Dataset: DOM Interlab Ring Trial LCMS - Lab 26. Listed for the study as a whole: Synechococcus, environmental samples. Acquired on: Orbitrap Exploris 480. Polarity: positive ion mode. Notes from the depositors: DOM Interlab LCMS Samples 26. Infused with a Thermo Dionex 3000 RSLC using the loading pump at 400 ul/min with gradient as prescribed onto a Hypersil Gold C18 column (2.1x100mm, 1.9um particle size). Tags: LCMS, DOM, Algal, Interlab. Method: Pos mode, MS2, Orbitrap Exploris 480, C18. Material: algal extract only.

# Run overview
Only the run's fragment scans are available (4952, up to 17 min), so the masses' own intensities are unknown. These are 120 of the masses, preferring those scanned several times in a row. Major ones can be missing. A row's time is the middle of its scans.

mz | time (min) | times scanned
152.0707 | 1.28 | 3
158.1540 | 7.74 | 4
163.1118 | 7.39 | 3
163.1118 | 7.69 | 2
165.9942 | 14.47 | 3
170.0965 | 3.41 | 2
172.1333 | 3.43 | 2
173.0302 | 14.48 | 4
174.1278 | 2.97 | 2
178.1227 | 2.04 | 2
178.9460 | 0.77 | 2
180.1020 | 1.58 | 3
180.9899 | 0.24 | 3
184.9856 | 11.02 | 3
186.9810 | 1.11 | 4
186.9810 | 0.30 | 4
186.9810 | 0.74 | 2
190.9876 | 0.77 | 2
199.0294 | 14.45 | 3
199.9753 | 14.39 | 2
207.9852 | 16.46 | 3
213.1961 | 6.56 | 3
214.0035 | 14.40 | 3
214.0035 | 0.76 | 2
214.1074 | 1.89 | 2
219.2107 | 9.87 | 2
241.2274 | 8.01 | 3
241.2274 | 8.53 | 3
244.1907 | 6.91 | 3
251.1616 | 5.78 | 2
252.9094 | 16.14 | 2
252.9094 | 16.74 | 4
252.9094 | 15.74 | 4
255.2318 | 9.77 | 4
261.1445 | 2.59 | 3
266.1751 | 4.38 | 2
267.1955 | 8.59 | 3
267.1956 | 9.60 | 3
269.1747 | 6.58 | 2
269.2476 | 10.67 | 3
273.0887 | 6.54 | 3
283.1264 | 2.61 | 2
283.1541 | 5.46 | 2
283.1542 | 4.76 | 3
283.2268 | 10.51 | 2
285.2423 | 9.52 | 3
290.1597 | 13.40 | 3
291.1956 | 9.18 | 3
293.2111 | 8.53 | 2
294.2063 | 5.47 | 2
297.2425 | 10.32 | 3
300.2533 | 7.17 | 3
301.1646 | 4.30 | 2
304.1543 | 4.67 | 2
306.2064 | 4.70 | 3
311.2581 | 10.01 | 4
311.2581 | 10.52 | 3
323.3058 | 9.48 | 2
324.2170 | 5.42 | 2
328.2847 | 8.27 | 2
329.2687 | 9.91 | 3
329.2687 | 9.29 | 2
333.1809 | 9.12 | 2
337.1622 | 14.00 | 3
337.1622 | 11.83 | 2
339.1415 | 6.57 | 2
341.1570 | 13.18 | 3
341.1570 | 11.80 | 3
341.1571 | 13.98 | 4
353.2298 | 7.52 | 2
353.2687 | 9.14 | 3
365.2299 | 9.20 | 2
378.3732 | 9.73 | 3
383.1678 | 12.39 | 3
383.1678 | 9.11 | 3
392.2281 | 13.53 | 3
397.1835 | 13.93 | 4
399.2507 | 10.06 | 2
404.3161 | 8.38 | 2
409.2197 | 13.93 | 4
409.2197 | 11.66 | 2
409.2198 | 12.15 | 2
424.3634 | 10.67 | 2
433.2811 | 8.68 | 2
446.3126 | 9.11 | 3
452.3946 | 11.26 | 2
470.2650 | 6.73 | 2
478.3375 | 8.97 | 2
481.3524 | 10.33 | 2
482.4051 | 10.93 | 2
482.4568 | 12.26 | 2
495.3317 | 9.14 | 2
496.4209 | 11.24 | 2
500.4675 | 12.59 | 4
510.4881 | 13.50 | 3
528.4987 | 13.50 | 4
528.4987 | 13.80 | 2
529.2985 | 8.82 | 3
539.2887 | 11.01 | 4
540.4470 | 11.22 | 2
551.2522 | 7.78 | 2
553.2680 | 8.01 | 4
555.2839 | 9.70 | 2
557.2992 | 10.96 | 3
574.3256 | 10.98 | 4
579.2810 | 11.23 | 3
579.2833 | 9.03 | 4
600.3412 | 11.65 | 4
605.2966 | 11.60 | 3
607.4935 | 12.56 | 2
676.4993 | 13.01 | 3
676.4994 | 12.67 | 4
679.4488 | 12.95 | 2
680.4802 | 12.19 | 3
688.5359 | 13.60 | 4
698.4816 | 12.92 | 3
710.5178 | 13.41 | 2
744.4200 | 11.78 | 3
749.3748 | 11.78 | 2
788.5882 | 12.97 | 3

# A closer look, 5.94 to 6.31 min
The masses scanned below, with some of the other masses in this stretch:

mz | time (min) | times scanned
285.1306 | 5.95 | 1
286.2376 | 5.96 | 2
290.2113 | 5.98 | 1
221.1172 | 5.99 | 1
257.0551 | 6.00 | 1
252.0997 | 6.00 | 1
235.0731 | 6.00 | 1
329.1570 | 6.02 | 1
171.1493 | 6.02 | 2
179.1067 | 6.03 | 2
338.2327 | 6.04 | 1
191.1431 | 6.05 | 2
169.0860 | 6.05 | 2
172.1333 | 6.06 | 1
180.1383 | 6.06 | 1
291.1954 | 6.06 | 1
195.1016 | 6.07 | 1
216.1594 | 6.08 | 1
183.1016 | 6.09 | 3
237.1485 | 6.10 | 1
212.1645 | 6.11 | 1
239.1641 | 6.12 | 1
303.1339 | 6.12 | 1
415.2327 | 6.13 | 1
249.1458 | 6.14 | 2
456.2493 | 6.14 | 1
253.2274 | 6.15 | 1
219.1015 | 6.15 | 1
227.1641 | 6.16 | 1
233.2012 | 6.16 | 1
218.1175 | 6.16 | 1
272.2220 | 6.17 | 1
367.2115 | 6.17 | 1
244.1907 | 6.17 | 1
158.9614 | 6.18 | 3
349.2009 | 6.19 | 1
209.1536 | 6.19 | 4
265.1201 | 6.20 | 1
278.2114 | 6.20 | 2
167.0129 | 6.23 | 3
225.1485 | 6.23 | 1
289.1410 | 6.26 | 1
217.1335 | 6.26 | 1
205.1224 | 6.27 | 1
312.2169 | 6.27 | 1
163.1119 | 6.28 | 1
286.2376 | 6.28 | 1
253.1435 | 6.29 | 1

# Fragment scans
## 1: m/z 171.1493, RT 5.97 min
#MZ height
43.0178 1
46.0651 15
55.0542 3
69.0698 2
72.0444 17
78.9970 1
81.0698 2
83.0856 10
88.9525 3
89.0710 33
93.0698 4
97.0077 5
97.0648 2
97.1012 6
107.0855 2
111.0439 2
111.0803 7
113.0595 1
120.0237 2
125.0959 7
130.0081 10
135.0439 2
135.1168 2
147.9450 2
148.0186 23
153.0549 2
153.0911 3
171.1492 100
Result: Likely formula C9H18N2O ([M+H]+, ion C9H19N2O+).
Structure candidates for C9H18N2O [M+H]+, most likely first: 0.44 3-Cyclohexyl-1,1-dimethylurea, CN(C)C(=O)NC1CCCCC1 | 0.56 not listed
Annotated peaks: m/z 171.1492 C9H19N2O+ (precursor) | m/z 125.0959 C8H13O+ | m/z 111.0803 C7H11O+ | m/z 107.0855 C8H11+ | m/z 97.1012 C7H13+ | m/z 97.0648 C6H9O+ | m/z 93.0698 C7H9+ | m/z 89.0710 C3H9N2O+ | m/z 83.0856 C6H11+ | m/z 81.0698 C6H9+ | m/z 72.0444 C3H6NO+ | m/z 69.0698 C5H9+ | m/z 55.0542 C4H7+ | m/z 46.0651 C2H8N+ | m/z 43.0178 C2H3O+

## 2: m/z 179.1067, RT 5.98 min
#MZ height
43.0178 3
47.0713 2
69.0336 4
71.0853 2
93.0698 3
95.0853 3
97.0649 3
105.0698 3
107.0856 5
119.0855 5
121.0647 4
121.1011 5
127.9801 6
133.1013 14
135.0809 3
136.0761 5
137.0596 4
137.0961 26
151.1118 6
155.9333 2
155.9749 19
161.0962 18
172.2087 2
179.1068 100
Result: The ion is C11H15O2+.
Annotated peaks: m/z 179.1068 C11H15O2+ (precursor) | m/z 161.0962 C11H13O+ | m/z 151.1118 C10H15O+ | m/z 137.0961 C9H13O+ | m/z 137.0596 C8H9O2+ | m/z 135.0809 C9H11O+ | m/z 133.1013 C10H13+ | m/z 121.1011 C9H13+ | m/z 121.0647 C8H9O+ | m/z 119.0855 C9H11+ | m/z 107.0856 C8H11+ | m/z 105.0698 C8H9+ | m/z 97.0649 C6H9O+ | m/z 95.0853 C7H11+ | m/z 93.0698 C7H9+ | m/z 71.0853 C5H11+ | m/z 69.0336 C4H5O+ | m/z 43.0178 C2H3O+

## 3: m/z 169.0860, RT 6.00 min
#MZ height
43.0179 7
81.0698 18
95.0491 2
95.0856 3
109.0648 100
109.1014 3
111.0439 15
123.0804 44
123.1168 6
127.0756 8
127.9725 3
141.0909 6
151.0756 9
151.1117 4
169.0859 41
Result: The ion is C9H13O3+.
Annotated peaks: m/z 169.0859 C9H13O3+ (precursor) | m/z 151.0756 C9H11O2+ | m/z 141.0909 C8H13O2+ | m/z 127.0756 C7H11O2+ | m/z 123.0804 C8H11O+ | m/z 111.0439 C6H7O2+ | m/z 109.0648 C7H9O+ | m/z 81.0698 C6H9+ | m/z 43.0179 C2H3O+

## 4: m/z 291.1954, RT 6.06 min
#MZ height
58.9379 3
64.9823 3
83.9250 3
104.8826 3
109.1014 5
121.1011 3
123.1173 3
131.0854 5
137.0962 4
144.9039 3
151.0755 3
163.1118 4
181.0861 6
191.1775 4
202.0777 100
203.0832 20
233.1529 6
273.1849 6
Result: Best ion formula, uncertain: C18H27O3+.

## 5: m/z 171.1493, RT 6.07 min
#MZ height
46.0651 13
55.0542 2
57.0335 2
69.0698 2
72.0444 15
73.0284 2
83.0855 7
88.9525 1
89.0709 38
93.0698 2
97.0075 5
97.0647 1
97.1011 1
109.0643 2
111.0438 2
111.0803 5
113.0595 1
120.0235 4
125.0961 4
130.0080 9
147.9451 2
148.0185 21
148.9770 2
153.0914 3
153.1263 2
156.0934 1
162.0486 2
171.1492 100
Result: Likely formula C9H18N2O ([M+H]+, ion C9H19N2O+).
Structure candidates for C9H18N2O [M+H]+, most likely first: 0.44 3-Cyclohexyl-1,1-dimethylurea, CN(C)C(=O)NC1CCCCC1 | 0.56 not listed
Annotated peaks: m/z 171.1492 C9H19N2O+ (precursor) | m/z 125.0961 C8H13O+ | m/z 111.0803 C7H11O+ | m/z 93.0698 C7H9+ | m/z 89.0709 C3H9N2O+ | m/z 83.0855 C6H11+ | m/z 72.0444 C3H6NO+ | m/z 69.0698 C5H9+ | m/z 57.0335 C3H5O+ | m/z 46.0651 C2H8N+

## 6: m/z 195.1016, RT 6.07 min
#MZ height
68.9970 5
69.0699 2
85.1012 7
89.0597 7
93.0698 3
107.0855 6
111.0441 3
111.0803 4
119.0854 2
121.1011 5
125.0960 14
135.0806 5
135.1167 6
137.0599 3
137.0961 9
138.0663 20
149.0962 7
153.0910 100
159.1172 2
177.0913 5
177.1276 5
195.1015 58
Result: The ion is C11H15O3+.
Annotated peaks: m/z 195.1015 C11H15O3+ (precursor) | m/z 177.0913 C11H13O2+ | m/z 153.0910 C9H13O2+ | m/z 149.0962 C10H13O+ | m/z 137.0961 C9H13O+ | m/z 135.0806 C9H11O+ | m/z 125.0960 C8H13O+ | m/z 121.1011 C9H13+ | m/z 107.0855 C8H11+ | m/z 68.9970 C3HO2+

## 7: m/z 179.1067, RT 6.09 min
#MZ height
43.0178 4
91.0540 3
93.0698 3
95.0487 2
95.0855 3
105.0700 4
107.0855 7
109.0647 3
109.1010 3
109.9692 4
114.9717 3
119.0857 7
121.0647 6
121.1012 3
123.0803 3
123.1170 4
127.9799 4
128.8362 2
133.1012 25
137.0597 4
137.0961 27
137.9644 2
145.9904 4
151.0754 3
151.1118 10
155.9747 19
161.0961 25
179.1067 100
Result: The ion is C11H15O2+.
Annotated peaks: m/z 179.1067 C11H15O2+ (precursor) | m/z 161.0961 C11H13O+ | m/z 151.1118 C10H15O+ | m/z 151.0754 C9H11O2+ | m/z 137.0961 C9H13O+ | m/z 137.0597 C8H9O2+ | m/z 133.1012 C10H13+ | m/z 123.1170 C9H15+ | m/z 123.0803 C8H11O+ | m/z 121.1012 C9H13+ | m/z 121.0647 C8H9O+ | m/z 119.0857 C9H11+ | m/z 109.1010 C8H13+ | m/z 109.0647 C7H9O+ | m/z 107.0855 C8H11+ | m/z 105.0700 C8H9+ | m/z 95.0855 C7H11+ | m/z 95.0487 C6H7O+ | m/z 93.0698 C7H9+ | m/z 91.0540 C7H7+ | m/z 43.0178 C2H3O+

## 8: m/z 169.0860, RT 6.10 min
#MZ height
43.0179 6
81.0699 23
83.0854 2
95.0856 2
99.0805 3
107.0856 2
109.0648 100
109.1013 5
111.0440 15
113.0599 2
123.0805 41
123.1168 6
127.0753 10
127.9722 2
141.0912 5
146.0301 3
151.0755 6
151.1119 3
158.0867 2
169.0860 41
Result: The ion is C9H13O3+.
Annotated peaks: m/z 169.0860 C9H13O3+ (precursor) | m/z 151.0755 C9H11O2+ | m/z 141.0912 C8H13O2+ | m/z 127.0753 C7H11O2+ | m/z 123.0805 C8H11O+ | m/z 111.0440 C6H7O2+ | m/z 109.0648 C7H9O+ | m/z 81.0699 C6H9+ | m/z 43.0179 C2H3O+

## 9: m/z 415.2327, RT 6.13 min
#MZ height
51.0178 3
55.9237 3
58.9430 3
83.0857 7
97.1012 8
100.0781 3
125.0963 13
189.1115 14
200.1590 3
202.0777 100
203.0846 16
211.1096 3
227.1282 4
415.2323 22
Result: Candidate ion formulas, none certain: C21H35O8+, score 0.71. If right, neutral C21H34O8, [M+H]+. Assuming C21H35O8+: fragments: 227.1282 C12H19O4+, 189.1115 C9H17O4+, 125.0963 C8H13O+, 97.1012 C7H13+, 83.0857 C6H11+.

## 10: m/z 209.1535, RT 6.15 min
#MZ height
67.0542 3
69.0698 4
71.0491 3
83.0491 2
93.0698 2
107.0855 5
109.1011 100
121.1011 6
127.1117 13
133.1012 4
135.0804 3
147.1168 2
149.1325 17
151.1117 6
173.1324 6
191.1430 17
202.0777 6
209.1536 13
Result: The ion is C13H21O2+.
Annotated peaks: m/z 209.1536 C13H21O2+ (precursor) | m/z 191.1430 C13H19O+ | m/z 173.1324 C13H17+ | m/z 151.1117 C10H15O+ | m/z 149.1325 C11H17+ | m/z 127.1117 C8H15O+ | m/z 121.1011 C9H13+ | m/z 109.1011 C8H13+ | m/z 107.0855 C8H11+ | m/z 69.0698 C5H9+

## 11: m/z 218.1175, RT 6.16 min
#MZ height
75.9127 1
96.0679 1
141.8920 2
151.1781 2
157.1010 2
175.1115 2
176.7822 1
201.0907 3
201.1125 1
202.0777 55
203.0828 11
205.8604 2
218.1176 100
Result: Best ion formula, uncertain: C13H16NO2+. This ion alone may not settle the call.

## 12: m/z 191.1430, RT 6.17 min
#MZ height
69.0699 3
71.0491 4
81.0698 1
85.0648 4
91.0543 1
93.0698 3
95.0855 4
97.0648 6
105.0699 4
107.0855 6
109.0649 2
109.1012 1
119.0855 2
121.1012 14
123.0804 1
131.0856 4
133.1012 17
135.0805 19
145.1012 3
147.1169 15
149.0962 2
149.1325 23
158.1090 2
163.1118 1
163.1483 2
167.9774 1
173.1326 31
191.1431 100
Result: The ion is C13H19O+.
Annotated peaks: m/z 191.1431 C13H19O+ (precursor) | m/z 173.1326 C13H17+ | m/z 163.1483 C12H19+ | m/z 149.1325 C11H17+ | m/z 149.0962 C10H13O+ | m/z 147.1169 C11H15+ | m/z 145.1012 C11H13+ | m/z 135.0805 C9H11O+ | m/z 133.1012 C10H13+ | m/z 131.0856 C10H11+ | m/z 123.0804 C8H11O+ | m/z 121.1012 C9H13+ | m/z 119.0855 C9H11+ | m/z 109.1012 C8H13+ | m/z 109.0649 C7H9O+ | m/z 107.0855 C8H11+ | m/z 105.0699 C8H9+ | m/z 97.0648 C6H9O+ | m/z 95.0855 C7H11+ | m/z 93.0698 C7H9+ | m/z 85.0648 C5H9O+ | m/z 71.0491 C4H7O+ | m/z 69.0699 C5H9+

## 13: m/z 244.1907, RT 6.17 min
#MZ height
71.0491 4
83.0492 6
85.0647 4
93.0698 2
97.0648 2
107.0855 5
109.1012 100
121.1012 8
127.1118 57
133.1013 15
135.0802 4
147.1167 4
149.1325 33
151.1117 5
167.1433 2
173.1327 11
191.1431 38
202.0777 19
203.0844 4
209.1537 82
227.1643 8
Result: Likely formula C13H22O3 ([M+NH4]+, ion C13H26NO3+).
Annotated peaks: m/z 227.1643 C13H23O3+ | m/z 209.1537 C13H21O2+ | m/z 191.1431 C13H19O+ | m/z 173.1327 C13H17+ | m/z 151.1117 C10H15O+ | m/z 149.1325 C11H17+ | m/z 133.1013 C10H13+ | m/z 127.1118 C8H15O+ | m/z 121.1012 C9H13+ | m/z 109.1012 C8H13+ | m/z 107.0855 C8H11+ | m/z 85.0647 C5H9O+ | m/z 83.0492 C5H7O+

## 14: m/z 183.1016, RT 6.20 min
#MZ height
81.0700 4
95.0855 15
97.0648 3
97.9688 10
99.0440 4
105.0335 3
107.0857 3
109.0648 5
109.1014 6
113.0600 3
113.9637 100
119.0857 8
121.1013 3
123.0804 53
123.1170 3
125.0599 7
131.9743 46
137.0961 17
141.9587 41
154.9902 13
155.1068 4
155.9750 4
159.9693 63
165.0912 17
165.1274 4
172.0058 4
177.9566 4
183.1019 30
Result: The ion is C10H15O3+. This scan alone may not settle the call. Some main peaks are unassigned, so the spectrum may be mixed.

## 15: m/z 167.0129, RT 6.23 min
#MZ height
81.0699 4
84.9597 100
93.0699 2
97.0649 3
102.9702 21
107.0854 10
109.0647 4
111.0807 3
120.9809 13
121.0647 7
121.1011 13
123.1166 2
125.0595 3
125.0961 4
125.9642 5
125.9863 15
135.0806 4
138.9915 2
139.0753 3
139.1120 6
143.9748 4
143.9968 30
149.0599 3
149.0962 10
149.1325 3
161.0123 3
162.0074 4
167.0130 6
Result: Reads as inorganic or metal-containing ion.

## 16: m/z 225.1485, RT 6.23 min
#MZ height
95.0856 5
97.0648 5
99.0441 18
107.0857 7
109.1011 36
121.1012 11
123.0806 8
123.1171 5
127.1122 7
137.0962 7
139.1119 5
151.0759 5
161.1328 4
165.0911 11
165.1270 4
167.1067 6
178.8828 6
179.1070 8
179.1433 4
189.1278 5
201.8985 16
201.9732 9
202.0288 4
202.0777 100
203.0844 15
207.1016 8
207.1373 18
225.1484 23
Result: Likely formula C13H20O3 ([M+H]+, ion C13H21O3+).

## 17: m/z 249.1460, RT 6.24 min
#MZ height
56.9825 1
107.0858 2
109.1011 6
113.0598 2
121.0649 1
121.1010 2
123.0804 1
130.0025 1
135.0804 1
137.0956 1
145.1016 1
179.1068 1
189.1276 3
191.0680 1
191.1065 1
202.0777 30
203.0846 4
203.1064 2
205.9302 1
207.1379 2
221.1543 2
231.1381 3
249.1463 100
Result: Comes out with scan 13, and the two masses fit one molecule, C13H22O3, as [M+NH4]+ there and [M+Na]+ here. So this ion is probably C13H22NaO3+.

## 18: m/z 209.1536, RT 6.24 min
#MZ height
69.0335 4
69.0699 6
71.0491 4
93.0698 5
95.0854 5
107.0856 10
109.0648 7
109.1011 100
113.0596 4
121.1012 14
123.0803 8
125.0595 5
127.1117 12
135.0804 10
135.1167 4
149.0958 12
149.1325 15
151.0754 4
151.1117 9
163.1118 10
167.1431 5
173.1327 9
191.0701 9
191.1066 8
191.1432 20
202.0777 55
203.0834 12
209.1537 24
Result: The ion is C13H21O2+.
Annotated peaks: m/z 209.1537 C13H21O2+ (precursor) | m/z 191.1432 C13H19O+ | m/z 173.1327 C13H17+ | m/z 167.1431 C11H19O+ | m/z 163.1118 C11H15O+ | m/z 151.1117 C10H15O+ | m/z 151.0754 C9H11O2+ | m/z 149.1325 C11H17+ | m/z 149.0958 C10H13O+ | m/z 135.1167 C10H15+ | m/z 135.0804 C9H11O+ | m/z 127.1117 C8H15O+ | m/z 125.0595 C7H9O2+ | m/z 123.0803 C8H11O+ | m/z 121.1012 C9H13+ | m/z 113.0596 C6H9O2+ | m/z 109.1011 C8H13+ | m/z 109.0648 C7H9O+ | m/z 107.0856 C8H11+ | m/z 95.0854 C7H11+ | m/z 93.0698 C7H9+ | m/z 71.0491 C4H7O+ | m/z 69.0699 C5H9+ | m/z 69.0335 C4H5O+

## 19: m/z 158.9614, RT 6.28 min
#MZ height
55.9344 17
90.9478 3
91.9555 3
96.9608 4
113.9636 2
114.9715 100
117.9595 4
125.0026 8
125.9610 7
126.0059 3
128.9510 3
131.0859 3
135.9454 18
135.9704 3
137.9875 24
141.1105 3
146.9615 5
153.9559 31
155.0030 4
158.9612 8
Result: Reads as salt cluster ion.

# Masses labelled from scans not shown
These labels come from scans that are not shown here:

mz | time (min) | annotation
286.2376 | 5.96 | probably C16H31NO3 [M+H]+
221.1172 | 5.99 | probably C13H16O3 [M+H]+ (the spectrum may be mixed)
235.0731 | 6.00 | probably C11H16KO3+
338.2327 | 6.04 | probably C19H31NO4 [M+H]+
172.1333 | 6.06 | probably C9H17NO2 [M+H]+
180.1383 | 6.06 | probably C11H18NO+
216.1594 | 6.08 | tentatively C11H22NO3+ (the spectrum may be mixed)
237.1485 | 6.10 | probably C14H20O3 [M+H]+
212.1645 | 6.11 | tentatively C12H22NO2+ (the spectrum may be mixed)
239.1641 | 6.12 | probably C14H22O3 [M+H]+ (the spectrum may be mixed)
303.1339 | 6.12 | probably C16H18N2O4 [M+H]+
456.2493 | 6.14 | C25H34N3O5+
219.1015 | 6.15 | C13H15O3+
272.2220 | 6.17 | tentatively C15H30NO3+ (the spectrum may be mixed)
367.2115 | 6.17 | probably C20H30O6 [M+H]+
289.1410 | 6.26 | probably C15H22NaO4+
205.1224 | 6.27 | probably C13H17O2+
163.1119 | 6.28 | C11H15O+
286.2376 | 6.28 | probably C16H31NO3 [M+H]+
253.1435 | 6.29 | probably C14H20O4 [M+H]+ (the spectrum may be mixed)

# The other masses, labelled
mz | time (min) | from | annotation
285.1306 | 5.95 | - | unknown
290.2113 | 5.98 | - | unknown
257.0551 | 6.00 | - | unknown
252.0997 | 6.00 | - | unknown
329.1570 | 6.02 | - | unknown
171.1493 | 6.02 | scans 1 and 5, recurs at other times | probably C9H18N2O [M+H]+ (perhaps background, or a peak's tail)
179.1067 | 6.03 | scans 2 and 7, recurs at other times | C11H15O2+ (perhaps background, or a peak's tail)
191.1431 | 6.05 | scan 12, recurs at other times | C13H19O+ (perhaps background, or a peak's tail)
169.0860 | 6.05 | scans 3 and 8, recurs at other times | C9H13O3+ (perhaps background, or a peak's tail)
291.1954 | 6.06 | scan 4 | tentatively C18H27O3+
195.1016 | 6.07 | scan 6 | C11H15O3+
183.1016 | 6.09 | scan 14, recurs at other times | probably C10H15O3+ (the spectrum may be mixed) (perhaps background, or a peak's tail)
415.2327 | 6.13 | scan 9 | unknown
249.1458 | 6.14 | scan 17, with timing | probably [M+Na]+ of the molecule that gives 244.1907 (C13H22O3)
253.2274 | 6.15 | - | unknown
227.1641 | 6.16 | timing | probably [M+H]+ of the molecule that gives 244.1907 (C13H22O3)
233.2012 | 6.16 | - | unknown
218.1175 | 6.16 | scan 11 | tentatively C13H16NO2+
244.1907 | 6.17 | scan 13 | probably C13H22O3 [M+NH4]+
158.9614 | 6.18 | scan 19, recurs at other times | probably a salt cluster ion (perhaps background, or a peak's tail)
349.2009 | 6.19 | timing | probably [M+H-H2O]+ of the molecule that gives 367.2115 (C20H30O6)
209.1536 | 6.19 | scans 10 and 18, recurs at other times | C13H21O2+ (perhaps background, or a peak's tail)
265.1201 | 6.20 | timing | probably [M+K]+ of the molecule that gives 244.1907 (C13H22O3)
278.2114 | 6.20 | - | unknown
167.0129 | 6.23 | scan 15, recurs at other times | probably an inorganic or metal-containing ion (perhaps background, or a peak's tail)
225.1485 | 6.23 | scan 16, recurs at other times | probably C13H20O3 [M+H]+ (perhaps background, or a peak's tail)
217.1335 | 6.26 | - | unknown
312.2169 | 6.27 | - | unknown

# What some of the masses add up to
- At 6.17 min, 2 masses probably come from one molecule, C20H30O6: 367.2115 [M+H]+ and 349.2009 [M+H-H2O]+.
- At 6.17 min, 4 masses probably come from one molecule, C13H22O3: 244.1907 [M+NH4]+, 227.1641 [M+H]+, 249.1458 [M+Na]+ and 265.1201 [M+K]+.